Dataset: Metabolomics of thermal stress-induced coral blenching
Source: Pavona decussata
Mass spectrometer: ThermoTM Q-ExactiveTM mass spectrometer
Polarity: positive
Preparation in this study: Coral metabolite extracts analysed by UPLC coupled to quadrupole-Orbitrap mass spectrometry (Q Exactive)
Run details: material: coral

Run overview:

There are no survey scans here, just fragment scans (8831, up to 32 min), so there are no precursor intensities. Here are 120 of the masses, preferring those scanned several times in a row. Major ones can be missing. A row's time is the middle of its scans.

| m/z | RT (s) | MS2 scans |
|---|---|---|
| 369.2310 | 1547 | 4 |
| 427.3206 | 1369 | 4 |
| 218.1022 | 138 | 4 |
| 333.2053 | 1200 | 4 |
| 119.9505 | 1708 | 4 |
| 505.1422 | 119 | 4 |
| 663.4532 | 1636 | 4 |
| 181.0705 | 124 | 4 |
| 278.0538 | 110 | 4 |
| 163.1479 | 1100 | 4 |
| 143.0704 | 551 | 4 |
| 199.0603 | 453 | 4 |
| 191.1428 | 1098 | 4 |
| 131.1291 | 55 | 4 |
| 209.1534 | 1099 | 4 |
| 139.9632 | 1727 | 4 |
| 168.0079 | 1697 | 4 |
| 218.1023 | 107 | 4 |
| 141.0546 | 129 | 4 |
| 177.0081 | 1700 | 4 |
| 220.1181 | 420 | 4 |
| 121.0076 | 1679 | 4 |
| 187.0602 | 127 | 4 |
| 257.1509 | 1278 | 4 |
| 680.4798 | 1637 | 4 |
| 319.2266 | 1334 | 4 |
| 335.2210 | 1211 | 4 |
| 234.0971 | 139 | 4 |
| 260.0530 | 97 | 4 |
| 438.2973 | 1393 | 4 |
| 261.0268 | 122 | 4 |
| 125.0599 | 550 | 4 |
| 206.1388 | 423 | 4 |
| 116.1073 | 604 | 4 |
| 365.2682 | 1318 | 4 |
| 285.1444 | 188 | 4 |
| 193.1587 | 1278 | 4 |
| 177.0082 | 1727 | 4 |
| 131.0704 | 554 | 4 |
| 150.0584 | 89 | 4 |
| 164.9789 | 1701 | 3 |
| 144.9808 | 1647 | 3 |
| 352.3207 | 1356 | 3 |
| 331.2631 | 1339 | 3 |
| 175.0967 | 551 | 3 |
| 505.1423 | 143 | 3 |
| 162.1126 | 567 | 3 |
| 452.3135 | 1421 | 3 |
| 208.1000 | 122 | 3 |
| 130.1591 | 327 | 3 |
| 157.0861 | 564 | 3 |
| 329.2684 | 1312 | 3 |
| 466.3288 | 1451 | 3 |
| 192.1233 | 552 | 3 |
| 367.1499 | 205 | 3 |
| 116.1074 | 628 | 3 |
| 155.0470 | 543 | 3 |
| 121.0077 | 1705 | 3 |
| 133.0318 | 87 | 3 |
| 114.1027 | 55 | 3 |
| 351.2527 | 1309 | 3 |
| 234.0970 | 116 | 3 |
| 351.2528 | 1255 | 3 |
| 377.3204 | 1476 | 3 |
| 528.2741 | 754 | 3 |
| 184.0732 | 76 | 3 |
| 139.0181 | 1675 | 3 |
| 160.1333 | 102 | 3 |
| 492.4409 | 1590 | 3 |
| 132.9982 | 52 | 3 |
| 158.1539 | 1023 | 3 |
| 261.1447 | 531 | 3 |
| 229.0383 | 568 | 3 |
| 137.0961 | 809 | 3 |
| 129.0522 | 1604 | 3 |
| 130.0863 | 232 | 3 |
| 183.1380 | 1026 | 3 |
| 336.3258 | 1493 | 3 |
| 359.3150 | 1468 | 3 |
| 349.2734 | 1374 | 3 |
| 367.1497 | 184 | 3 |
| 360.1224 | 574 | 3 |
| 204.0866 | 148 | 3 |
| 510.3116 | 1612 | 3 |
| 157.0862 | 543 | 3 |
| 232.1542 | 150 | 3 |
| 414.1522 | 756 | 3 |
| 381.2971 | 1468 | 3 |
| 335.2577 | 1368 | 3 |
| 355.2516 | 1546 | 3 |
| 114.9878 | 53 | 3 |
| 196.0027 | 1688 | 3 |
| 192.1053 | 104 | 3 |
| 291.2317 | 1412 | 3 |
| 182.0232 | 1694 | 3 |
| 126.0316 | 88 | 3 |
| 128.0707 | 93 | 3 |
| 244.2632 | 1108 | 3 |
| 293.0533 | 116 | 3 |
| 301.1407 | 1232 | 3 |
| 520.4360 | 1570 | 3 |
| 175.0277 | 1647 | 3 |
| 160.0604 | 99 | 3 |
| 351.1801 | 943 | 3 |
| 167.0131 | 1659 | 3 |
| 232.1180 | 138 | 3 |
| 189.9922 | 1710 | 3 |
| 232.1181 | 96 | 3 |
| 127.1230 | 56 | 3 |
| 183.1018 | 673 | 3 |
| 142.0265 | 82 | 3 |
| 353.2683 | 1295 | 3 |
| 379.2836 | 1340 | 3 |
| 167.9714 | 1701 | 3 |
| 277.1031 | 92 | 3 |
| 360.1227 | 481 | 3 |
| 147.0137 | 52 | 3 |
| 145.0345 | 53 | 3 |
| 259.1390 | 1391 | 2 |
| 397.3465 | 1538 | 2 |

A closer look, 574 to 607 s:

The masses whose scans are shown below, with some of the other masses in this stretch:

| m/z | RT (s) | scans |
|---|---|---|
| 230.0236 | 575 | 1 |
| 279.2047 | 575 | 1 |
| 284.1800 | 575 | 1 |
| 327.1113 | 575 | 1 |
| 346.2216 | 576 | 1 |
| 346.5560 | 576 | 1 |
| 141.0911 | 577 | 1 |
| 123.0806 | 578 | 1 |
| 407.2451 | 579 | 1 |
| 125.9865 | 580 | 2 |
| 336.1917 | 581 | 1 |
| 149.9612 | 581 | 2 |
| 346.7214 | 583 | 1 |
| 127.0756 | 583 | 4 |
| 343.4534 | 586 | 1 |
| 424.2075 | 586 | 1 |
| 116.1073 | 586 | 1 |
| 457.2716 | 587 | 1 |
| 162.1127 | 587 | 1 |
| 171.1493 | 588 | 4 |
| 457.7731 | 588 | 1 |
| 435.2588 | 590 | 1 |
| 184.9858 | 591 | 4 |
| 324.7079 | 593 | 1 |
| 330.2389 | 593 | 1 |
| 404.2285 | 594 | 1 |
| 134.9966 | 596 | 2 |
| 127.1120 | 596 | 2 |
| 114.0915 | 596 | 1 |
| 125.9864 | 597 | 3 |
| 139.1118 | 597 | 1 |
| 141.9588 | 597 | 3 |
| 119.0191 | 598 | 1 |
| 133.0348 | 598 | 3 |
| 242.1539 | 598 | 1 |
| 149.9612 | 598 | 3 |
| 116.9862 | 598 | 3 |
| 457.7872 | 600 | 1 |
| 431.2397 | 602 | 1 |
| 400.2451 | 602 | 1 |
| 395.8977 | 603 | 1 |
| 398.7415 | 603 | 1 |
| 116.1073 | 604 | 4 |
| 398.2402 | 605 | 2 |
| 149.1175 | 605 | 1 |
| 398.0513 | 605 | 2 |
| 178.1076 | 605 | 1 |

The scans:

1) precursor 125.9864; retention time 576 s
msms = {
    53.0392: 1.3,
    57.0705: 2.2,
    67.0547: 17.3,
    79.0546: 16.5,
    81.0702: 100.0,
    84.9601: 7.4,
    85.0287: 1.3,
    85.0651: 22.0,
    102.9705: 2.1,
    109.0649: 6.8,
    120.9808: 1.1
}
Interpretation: Likely calcium adduct ion: CaC3H4NO2+. Confidence 0.67.

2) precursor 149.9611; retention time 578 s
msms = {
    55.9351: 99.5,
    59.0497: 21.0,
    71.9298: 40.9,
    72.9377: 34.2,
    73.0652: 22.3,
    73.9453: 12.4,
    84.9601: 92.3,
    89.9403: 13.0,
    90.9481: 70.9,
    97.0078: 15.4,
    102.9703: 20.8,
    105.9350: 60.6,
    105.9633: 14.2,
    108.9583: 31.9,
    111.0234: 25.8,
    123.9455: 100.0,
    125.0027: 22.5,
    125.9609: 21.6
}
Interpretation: Likely inorganic or metal-containing ion. Confidence 0.80.

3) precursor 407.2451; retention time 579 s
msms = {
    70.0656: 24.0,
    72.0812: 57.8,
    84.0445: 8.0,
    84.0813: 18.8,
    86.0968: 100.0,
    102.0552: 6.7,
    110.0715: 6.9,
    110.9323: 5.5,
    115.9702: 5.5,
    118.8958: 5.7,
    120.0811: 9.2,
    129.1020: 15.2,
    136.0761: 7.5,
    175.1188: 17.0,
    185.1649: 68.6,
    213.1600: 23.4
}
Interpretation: Small ions: 136.0761 C8H10NO+, 120.0811 C8H10N+, 110.0715 C5H8N3+, 102.0552 C4H8NO2+, 86.0968 C5H12N+, 84.0813 C5H10N+, 84.0445 C4H6NO+, 72.0812 C4H10N+, 70.0656 C4H8N+. Tentative formulas, best first: C24H31N4O2+ 0.11.

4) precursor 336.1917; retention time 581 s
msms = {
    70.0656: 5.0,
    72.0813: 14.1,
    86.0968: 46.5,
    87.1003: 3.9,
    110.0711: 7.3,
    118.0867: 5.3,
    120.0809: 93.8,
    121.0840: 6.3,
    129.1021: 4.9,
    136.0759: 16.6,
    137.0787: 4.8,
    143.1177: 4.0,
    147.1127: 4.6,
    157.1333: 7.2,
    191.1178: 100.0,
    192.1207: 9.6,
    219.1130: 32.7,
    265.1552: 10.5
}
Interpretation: Tentatively Ala-Phe-Val, CC(N)C(=O)NC(Cc1ccccc1)C(=O)NC(C(=O)O)C(C)C or a related isomer (C17H25N3O4, [M+H]+). Confidence 0.52.
Assigned peaks: 265.1552: C14H21N2O3+ loss of C3H5NO | 219.1130: C12H15N2O2+ loss of C5H11NO2 | 191.1178: C11H15N2O+ loss of C6H11NO3 | 157.1333: C8H17N2O+ loss of C9H9NO3 | 147.1127: C6H15N2O2+ loss of C11H11NO2 | 143.1177: C7H15N2O+ loss of C10H11NO3 | 136.0759: C8H10NO+ | 129.1021: C6H13N2O+ | 120.0809: C8H10N+ | 118.0867: C5H12NO2+ | 110.0711: C5H8N3+ | 86.0968: C5H12N+ | 72.0813: C4H10N+ | 70.0656: C4H8N+

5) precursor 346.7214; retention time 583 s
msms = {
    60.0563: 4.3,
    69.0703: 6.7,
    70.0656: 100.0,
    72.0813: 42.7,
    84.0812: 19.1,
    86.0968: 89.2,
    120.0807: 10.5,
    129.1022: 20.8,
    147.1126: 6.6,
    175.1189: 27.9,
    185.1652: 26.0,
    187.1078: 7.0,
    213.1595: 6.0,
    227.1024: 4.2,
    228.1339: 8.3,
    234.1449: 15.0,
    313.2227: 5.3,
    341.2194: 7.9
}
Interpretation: Small ions: 129.1022 C6H13N2O+, 120.0807 C8H10N+, 86.0968 C5H12N+, 84.0812 C5H10N+, 72.0813 C4H10N+, 70.0656 C4H8N+, 69.0703 C5H9+.

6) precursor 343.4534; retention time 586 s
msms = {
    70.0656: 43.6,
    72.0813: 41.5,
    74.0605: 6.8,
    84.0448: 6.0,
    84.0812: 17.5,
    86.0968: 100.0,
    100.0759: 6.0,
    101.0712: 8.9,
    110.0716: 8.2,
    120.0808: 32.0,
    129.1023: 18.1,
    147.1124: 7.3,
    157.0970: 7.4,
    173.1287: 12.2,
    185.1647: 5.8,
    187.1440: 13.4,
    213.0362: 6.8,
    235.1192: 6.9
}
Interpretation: Small ions: 129.1023 C6H13N2O+, 120.0808 C8H10N+, 110.0716 C5H8N3+, 101.0712 C4H9N2O+, 100.0759 C5H10NO+, 86.0968 C5H12N+, 84.0812 C5H10N+, 84.0448 C4H6NO+, 74.0605 C3H8NO+, 72.0813 C4H10N+, 70.0656 C4H8N+.

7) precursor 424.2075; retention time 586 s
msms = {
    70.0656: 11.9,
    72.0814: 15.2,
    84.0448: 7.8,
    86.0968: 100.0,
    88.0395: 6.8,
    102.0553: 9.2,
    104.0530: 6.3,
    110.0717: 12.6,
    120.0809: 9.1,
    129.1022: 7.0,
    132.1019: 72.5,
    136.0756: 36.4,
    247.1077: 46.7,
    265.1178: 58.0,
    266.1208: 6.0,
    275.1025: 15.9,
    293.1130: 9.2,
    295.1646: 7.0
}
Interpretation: Tentatively Glu-Leu-Tyr, CC(C)CC(NC(=O)C(N)CCC(=O)O)C(=O)NC(Cc1ccc(O)cc1)C(=O)O or a related isomer (C20H29N3O7, [M+H]+). Confidence 0.52.
Assigned peaks: 295.1646: C15H23N2O4+ loss of C5H7NO3 | 293.1130: C14H17N2O5+ loss of C6H13NO2 | 275.1025: C14H15N2O4+ loss of C6H15NO3 | 265.1178: C13H17N2O4+ loss of C7H13NO3 | 247.1077: C13H15N2O3+ loss of C7H15NO4 | 136.0756: C8H10NO+ | 132.1019: C6H14NO2+ | 129.1022: C6H13N2O+ | 120.0809: C8H10N+ | 110.0717: C5H8N3+ | 102.0553: C4H8NO2+ | 88.0395: C3H6NO2+ | 86.0968: C5H12N+ | 84.0448: C4H6NO+ | 72.0814: C4H10N+ | 70.0656: C4H8N+

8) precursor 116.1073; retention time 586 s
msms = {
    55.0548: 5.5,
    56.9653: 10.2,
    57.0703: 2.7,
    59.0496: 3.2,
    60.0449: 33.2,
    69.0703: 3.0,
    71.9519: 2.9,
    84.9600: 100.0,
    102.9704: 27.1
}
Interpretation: Best ion formula, uncertain: C6H14NO+. Much of the strong signal is not assigned to this ion.

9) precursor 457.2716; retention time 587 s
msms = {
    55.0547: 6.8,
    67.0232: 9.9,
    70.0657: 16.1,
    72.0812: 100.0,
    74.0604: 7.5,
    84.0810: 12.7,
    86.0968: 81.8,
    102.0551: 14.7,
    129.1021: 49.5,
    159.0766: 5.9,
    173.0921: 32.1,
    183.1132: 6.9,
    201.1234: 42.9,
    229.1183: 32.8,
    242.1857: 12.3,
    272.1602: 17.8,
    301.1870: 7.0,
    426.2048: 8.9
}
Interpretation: Small ions: 173.0921 C7H13N2O3+, 159.0766 C6H11N2O3+, 129.1021 C6H13N2O+, 102.0551 C4H8NO2+, 86.0968 C5H12N+, 84.0810 C5H10N+, 74.0604 C3H8NO+, 72.0812 C4H10N+, 70.0657 C4H8N+, 55.0547 C4H7+.

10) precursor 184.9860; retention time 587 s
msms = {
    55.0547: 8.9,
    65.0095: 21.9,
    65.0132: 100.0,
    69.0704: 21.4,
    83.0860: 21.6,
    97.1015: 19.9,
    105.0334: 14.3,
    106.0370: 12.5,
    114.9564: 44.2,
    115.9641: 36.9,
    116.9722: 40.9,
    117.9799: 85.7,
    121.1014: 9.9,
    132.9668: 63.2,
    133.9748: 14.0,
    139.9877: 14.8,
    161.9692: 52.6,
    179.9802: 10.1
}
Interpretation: Likely inorganic or metal-containing ion. Confidence 0.80.

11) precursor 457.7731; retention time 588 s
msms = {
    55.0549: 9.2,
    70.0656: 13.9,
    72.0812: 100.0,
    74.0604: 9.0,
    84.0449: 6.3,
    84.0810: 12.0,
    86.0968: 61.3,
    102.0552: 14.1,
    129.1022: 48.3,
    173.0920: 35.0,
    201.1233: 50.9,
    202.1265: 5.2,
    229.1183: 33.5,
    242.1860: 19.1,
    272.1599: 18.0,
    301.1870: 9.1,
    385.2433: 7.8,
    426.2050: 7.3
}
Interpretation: Small ions: 173.0920 C7H13N2O3+, 129.1022 C6H13N2O+, 102.0552 C4H8NO2+, 86.0968 C5H12N+, 84.0810 C5H10N+, 84.0449 C4H6NO+, 74.0604 C3H8NO+, 72.0812 C4H10N+, 70.0656 C4H8N+, 55.0549 C4H7+.

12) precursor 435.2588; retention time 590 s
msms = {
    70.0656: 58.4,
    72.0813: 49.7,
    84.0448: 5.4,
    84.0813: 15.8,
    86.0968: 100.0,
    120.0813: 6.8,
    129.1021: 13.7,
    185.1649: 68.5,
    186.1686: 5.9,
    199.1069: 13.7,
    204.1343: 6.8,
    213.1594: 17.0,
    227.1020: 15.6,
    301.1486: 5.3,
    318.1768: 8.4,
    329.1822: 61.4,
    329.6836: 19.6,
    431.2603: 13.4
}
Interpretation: Best ion formula, uncertain: C22H35N4O5+. The call may need more than this one scan. Confidence 0.70.
Assigned peaks: 329.1822: C14H25N4O5+ loss of C8H10 | 227.1020: C10H15N2O4+ | 213.1594: C11H21N2O2+ | 204.1343: C8H18N3O3+ | 185.1649: C10H21N2O+ | 129.1021: C6H13N2O+ | 120.0813: C8H10N+ | 86.0968: C5H12N+ | 84.0813: C5H10N+ | 84.0448: C4H6NO+ | 72.0813: C4H10N+ | 70.0656: C4H8N+

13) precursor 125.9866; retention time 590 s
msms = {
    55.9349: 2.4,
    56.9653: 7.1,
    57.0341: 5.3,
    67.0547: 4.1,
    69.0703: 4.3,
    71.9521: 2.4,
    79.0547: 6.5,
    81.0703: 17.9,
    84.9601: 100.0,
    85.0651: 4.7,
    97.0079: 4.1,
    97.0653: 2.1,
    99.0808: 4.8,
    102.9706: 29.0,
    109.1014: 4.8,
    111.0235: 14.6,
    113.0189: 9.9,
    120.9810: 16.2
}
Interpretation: Likely inorganic or metal-containing ion. Confidence 0.80.

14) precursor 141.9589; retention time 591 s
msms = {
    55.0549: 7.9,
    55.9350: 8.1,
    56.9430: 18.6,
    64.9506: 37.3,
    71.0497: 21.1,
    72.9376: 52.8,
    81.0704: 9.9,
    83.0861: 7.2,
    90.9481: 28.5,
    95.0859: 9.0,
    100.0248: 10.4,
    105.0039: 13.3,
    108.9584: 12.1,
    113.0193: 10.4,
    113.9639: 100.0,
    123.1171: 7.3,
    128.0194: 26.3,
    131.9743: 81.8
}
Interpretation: Likely iron adduct ion: FeC3H4NO2+. A better scan would help confirm this. Confidence 0.91.

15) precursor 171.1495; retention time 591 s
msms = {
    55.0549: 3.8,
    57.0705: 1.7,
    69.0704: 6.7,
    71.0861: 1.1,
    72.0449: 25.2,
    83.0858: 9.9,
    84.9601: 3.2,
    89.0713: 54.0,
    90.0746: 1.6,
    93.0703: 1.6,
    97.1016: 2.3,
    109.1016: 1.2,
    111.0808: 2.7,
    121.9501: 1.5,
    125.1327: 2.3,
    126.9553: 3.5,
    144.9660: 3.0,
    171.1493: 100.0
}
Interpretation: Tentatively 3-Cyclohexyl-1,1-dimethylurea, CN(C)C(=O)NC1CCCCC1 (C9H18N2O, [M+H]+). Confidence 0.62.
Candidates for C9H18N2O [M+H]+, with the chance of each: 3-Cyclohexyl-1,1-dimethylurea, CN(C)C(=O)NC1CCCCC1 62% | other 38%
Assigned peaks: 171.1493: C9H19N2O+ (precursor) | 111.0808: C7H11O+ loss of C2H8N2 | 97.1016: C7H13+ loss of C2H6N2O | 89.0713: C3H9N2O+ loss of C6H10 | 83.0858: C6H11+ loss of C3H8N2O | 72.0449: C3H6NO+ loss of C6H13N | 69.0704: C5H9+ loss of C4H10N2O | 55.0549: C4H7+ loss of C5H12N2O

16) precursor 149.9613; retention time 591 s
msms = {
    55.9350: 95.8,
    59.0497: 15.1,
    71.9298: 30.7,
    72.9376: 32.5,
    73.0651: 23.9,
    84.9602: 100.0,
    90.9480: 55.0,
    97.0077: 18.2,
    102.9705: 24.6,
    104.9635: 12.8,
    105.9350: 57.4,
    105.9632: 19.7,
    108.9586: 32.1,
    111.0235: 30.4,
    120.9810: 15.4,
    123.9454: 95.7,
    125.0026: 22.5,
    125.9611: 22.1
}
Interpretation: Likely inorganic or metal-containing ion. Confidence 0.80.

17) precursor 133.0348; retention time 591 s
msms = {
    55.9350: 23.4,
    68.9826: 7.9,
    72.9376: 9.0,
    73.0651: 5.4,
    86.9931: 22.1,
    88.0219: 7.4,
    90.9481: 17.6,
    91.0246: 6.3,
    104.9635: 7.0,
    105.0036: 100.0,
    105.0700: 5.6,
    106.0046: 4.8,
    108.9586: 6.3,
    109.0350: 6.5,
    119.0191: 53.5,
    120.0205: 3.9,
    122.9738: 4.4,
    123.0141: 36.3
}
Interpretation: Likely magnesium adduct ion: MgC3H9O4+. Confidence 0.97.

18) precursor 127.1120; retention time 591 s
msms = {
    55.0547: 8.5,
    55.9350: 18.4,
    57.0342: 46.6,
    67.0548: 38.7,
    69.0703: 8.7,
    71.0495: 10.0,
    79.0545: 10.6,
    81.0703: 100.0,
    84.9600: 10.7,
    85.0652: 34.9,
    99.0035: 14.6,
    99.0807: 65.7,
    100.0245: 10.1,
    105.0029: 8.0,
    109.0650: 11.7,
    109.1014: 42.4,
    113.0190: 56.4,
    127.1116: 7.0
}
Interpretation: C8H15O+; most likely C8H14O as [M+H]+. No structure assigned. Confidence 0.91.
Assigned peaks: 127.1116: C8H15O+ (precursor) | 109.1014: C8H13+ loss of H2O | 99.0807: C6H11O+ loss of C2H4 | 85.0652: C5H9O+ loss of C3H6 | 81.0703: C6H9+ loss of C2H6O | 79.0545: C6H7+ | 71.0495: C4H7O+ loss of C4H8 | 69.0703: C5H9+ loss of C3H6O | 67.0548: C5H7+ loss of C3H8O | 57.0342: C3H5O+ loss of C5H10 | 55.0547: C4H7+ loss of C4H8O

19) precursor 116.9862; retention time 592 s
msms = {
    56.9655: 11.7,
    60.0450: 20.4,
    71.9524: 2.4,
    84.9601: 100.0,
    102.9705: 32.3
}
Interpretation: Likely inorganic or metal-containing ion. Confidence 0.80.

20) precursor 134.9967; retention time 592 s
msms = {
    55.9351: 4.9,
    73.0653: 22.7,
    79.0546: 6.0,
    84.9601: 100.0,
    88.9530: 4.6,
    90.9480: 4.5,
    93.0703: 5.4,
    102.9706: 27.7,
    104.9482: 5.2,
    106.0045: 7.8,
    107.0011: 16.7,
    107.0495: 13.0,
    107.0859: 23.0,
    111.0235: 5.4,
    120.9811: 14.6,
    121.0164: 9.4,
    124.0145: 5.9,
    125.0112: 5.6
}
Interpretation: Likely metal adduct ion. Confidence 0.83.

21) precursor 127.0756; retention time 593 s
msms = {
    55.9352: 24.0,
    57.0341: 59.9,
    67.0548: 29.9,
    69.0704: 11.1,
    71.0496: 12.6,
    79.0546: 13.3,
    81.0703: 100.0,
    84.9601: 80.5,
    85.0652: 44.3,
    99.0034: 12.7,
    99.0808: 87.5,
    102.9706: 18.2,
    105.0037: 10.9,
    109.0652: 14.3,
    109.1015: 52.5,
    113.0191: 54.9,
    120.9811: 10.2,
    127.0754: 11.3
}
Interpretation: Ion formula C7H11O2+; adduct and structure open. Confidence 0.99.
Candidates for C7H10O2 [M+H]+, with the chance of each: CC1CC(C)C(=O)C1=O 25% | 3,4-Dimethyl-1,2-cyclopentanedione, CC1CC(=O)C(=O)C1C 10% | 3-Methyl-1,2-cyclohexanedione, CC1CCCC(=O)C1=O 6% | other 59%
Assigned peaks: 127.0754: C7H11O2+ (precursor) | 109.0652: C7H9O+ loss of H2O | 99.0808: C6H11O+ loss of CO | 85.0652: C5H9O+ loss of C2H2O | 81.0703: C6H9+ loss of CH2O2 | 79.0546: C6H7+ loss of CH4O2 | 71.0496: C4H7O+ loss of C3H4O | 69.0704: C5H9+ loss of C2H2O2 | 67.0548: C5H7+ loss of C2H4O2 | 57.0341: C3H5O+ loss of C4H6O

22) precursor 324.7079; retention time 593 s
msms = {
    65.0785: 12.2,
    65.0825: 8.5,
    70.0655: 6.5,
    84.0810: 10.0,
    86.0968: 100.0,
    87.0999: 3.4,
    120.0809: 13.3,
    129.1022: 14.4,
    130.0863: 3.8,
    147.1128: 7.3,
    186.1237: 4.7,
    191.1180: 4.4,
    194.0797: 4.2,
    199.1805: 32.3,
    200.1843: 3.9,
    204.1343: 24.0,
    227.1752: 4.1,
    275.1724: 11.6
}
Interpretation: Small ions: 120.0809 C8H10N+, 86.0968 C5H12N+, 84.0810 C5H10N+, 70.0655 C4H8N+.

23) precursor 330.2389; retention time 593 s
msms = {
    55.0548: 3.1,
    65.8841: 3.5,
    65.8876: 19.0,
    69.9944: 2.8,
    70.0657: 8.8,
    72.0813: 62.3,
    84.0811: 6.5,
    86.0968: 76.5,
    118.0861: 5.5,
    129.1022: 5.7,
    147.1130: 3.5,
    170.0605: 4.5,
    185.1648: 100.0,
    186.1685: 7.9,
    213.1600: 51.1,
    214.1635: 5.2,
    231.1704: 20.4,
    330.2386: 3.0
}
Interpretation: C16H32N3O4+; most likely C16H31N3O4 as [M+H]+. No structure assigned. Confidence 0.98.
Candidates for C16H31N3O4 [M+H]+, with the chance of each: Leu-Val-Val, CC(C)CC(N)C(=O)NC(C(=O)NC(C(=O)O)C(C)C)C(C)C 11% | Ile-Val-Val, CCC(C)C(N)C(=O)NC(C(=O)NC(C(=O)O)C(C)C)C(C)C 5% | Val-Ile-Val, CCC(C)C(NC(=O)C(N)C(C)C)C(=O)NC(C(=O)O)C(C)C 5% | Val-Leu-Val, CC(C)CC(NC(=O)C(N)C(C)C)C(=O)NC(C(=O)O)C(C)C 3% | other 76%
Assigned peaks: 330.2386: C16H32N3O4+ (precursor) | 231.1704: C11H23N2O3+ loss of C5H9NO | 213.1600: C11H21N2O2+ loss of C5H11NO2 | 185.1648: C10H21N2O+ loss of C6H11NO3 | 170.0605: C11H8NO+ | 129.1022: C6H13N2O+ | 118.0861: C5H12NO2+ | 86.0968: C5H12N+ | 84.0811: C5H10N+ | 72.0813: C4H10N+ | 70.0657: C4H8N+

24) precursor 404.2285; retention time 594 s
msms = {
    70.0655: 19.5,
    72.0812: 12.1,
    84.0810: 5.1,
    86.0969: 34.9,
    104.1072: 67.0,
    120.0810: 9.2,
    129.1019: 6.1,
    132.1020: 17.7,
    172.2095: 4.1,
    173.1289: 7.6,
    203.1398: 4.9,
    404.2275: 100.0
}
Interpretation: Small ions: 173.1289 C8H17N2O2+, 132.1020 C6H14NO2+, 120.0810 C8H10N+, 104.1072 C5H14NO+, 86.0969 C5H12N+, 84.0810 C5H10N+, 72.0812 C4H10N+, 70.0655 C4H8N+.

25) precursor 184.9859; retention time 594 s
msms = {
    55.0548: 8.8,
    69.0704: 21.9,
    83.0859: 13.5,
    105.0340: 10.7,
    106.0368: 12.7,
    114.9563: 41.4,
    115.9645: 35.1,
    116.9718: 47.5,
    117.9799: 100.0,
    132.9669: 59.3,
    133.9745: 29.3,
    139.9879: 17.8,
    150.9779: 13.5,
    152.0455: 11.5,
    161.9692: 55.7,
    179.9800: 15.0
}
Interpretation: Likely inorganic or metal-containing ion. Confidence 0.80.

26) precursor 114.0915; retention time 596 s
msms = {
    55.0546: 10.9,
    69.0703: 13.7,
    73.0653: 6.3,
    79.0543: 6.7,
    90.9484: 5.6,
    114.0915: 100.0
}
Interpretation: Ion formula C6H12NO+; adduct and structure open. Confidence 1.00.
Assigned peaks: 114.0915: C6H12NO+ (precursor) | 79.0543: C6H7+ loss of H2O + NH3 | 73.0653: C4H9O+ loss of C2H3N | 69.0703: C5H9+ loss of CH3NO | 55.0546: C4H7+ loss of C2H5NO

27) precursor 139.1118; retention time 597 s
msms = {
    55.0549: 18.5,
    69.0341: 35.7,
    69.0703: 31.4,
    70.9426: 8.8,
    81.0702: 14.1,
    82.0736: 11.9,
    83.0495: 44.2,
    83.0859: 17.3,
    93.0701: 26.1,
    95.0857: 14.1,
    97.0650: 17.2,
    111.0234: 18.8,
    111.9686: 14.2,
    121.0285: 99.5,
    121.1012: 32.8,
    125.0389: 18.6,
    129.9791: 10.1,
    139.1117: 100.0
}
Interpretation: Ion formula C9H15O+; adduct and structure open. Confidence 1.00.
Assigned peaks: 139.1117: C9H15O+ (precursor) | 121.1012: C9H13+ loss of H2O | 97.0650: C6H9O+ loss of C3H6 | 95.0857: C7H11+ loss of C2H4O | 93.0701: C7H9+ loss of C2H6O | 83.0859: C6H11+ loss of C3H4O | 83.0495: C5H7O+ loss of C4H8 | 81.0702: C6H9+ loss of C3H6O | 69.0703: C5H9+ loss of C4H6O | 69.0341: C4H5O+ loss of C5H10 | 55.0549: C4H7+ loss of C5H8O

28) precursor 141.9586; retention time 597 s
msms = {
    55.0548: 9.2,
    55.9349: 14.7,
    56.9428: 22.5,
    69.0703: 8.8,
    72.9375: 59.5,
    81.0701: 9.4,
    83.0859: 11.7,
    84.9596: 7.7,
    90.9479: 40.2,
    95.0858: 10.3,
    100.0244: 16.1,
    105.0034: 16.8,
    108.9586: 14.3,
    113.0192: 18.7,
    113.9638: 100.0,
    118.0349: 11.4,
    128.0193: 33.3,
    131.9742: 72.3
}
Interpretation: Likely iron adduct ion: FeC3H4NO2+. Confidence 0.93.

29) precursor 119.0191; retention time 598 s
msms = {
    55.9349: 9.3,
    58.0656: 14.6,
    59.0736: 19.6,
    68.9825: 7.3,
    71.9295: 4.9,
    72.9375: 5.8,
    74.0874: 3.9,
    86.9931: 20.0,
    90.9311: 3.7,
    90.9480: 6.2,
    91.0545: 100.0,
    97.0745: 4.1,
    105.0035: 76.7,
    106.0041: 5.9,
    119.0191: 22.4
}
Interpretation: Likely magnesium adduct ion: MgC2H7O4+. Confidence 0.75.

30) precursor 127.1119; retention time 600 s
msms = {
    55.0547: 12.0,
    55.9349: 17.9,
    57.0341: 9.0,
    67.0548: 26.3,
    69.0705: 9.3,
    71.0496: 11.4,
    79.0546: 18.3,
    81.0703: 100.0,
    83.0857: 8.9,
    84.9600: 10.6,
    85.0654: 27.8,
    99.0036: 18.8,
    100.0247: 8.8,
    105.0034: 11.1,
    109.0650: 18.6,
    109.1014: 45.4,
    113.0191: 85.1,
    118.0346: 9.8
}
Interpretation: C8H15O+; most likely C8H14O as [M+H]+. No structure assigned. Confidence 0.92.
Assigned peaks: 109.1014: C8H13+ loss of H2O | 85.0654: C5H9O+ loss of C3H6 | 83.0857: C6H11+ loss of C2H4O | 81.0703: C6H9+ loss of C2H6O | 79.0546: C6H7+ | 71.0496: C4H7O+ loss of C4H8 | 69.0705: C5H9+ loss of C3H6O | 67.0548: C5H7+ loss of C3H8O | 57.0341: C3H5O+ loss of C5H10 | 55.0547: C4H7+ loss of C4H8O

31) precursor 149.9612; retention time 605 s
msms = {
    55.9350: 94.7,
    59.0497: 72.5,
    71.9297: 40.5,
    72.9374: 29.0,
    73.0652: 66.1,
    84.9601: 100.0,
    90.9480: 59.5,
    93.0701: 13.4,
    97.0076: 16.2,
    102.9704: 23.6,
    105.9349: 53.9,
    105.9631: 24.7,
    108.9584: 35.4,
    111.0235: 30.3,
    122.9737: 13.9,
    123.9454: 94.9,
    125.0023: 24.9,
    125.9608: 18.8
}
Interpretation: Likely inorganic or metal-containing ion. Confidence 0.80.

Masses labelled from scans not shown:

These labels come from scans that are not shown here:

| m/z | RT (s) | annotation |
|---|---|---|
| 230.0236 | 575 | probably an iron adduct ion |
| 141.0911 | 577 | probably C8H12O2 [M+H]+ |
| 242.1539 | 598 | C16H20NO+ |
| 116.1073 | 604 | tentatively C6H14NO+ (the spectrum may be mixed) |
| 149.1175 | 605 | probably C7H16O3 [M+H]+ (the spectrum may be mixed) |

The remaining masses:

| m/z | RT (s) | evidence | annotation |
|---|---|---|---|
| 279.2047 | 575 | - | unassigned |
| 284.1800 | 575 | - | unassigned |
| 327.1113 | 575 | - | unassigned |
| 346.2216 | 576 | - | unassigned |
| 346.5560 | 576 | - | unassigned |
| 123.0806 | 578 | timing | probably [M+H-H2O]+ of the molecule that gives 141.0911 (C8H12O2) |
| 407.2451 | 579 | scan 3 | unassigned |
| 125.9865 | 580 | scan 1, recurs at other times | probably a calcium adduct ion (perhaps background, or a peak's tail) |
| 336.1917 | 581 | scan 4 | tentatively Ala-Phe-Val or an isomer, C17H25N3O4 [M+H]+ |
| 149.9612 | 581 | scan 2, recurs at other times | probably an inorganic or metal-containing ion (perhaps background, or a peak's tail) |
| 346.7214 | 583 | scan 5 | unassigned |
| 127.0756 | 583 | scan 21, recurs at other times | C7H11O2+ (perhaps background, or a peak's tail) |
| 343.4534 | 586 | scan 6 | unassigned |
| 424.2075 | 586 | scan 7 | tentatively Glu-Leu-Tyr or an isomer, C20H29N3O7 [M+H]+ |
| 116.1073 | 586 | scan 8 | tentatively C6H14NO+ (the spectrum may be mixed) |
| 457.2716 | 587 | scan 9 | unassigned |
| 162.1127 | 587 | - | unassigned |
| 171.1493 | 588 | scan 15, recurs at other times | tentatively 3-Cyclohexyl-1,1-dimethylurea, C9H18N2O [M+H]+ (perhaps background, or a peak's tail) |
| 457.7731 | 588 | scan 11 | unassigned |
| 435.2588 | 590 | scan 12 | tentatively C22H35N4O5+ |
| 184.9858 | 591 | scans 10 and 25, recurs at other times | probably an inorganic or metal-containing ion (perhaps background, or a peak's tail) |
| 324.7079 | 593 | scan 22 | unassigned |
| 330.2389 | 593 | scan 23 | probably C16H31N3O4 [M+H]+ |
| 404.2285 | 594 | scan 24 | unassigned |
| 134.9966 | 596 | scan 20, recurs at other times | probably a metal adduct ion (perhaps background, or a peak's tail) |
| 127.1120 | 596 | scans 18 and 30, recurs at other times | probably C8H14O [M+H]+ (perhaps background, or a peak's tail) |
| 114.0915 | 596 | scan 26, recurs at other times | C6H12NO+ (perhaps background, or a peak's tail) |
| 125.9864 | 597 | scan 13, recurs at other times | probably an inorganic or metal-containing ion (perhaps background, or a peak's tail) |
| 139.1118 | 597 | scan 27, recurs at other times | C9H15O+ (perhaps background, or a peak's tail) |
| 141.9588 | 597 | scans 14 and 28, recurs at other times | probably an iron adduct ion (perhaps background, or a peak's tail) |
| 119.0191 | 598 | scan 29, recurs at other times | probably a magnesium adduct ion (perhaps background, or a peak's tail) |
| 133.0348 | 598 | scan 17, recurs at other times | probably a magnesium adduct ion (perhaps background, or a peak's tail) |
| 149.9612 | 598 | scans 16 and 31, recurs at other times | probably an inorganic or metal-containing ion (perhaps background, or a peak's tail) |
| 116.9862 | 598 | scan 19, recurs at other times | probably an inorganic or metal-containing ion (perhaps background, or a peak's tail) |
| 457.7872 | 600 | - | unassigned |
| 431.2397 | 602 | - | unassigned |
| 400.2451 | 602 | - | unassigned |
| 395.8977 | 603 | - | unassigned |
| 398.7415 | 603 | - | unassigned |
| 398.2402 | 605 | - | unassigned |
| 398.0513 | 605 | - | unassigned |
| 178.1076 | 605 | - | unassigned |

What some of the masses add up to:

- At 577 s, 2 masses probably come from one molecule, C8H12O2: 141.0911 [M+H]+ and 123.0806 [M+H-H2O]+.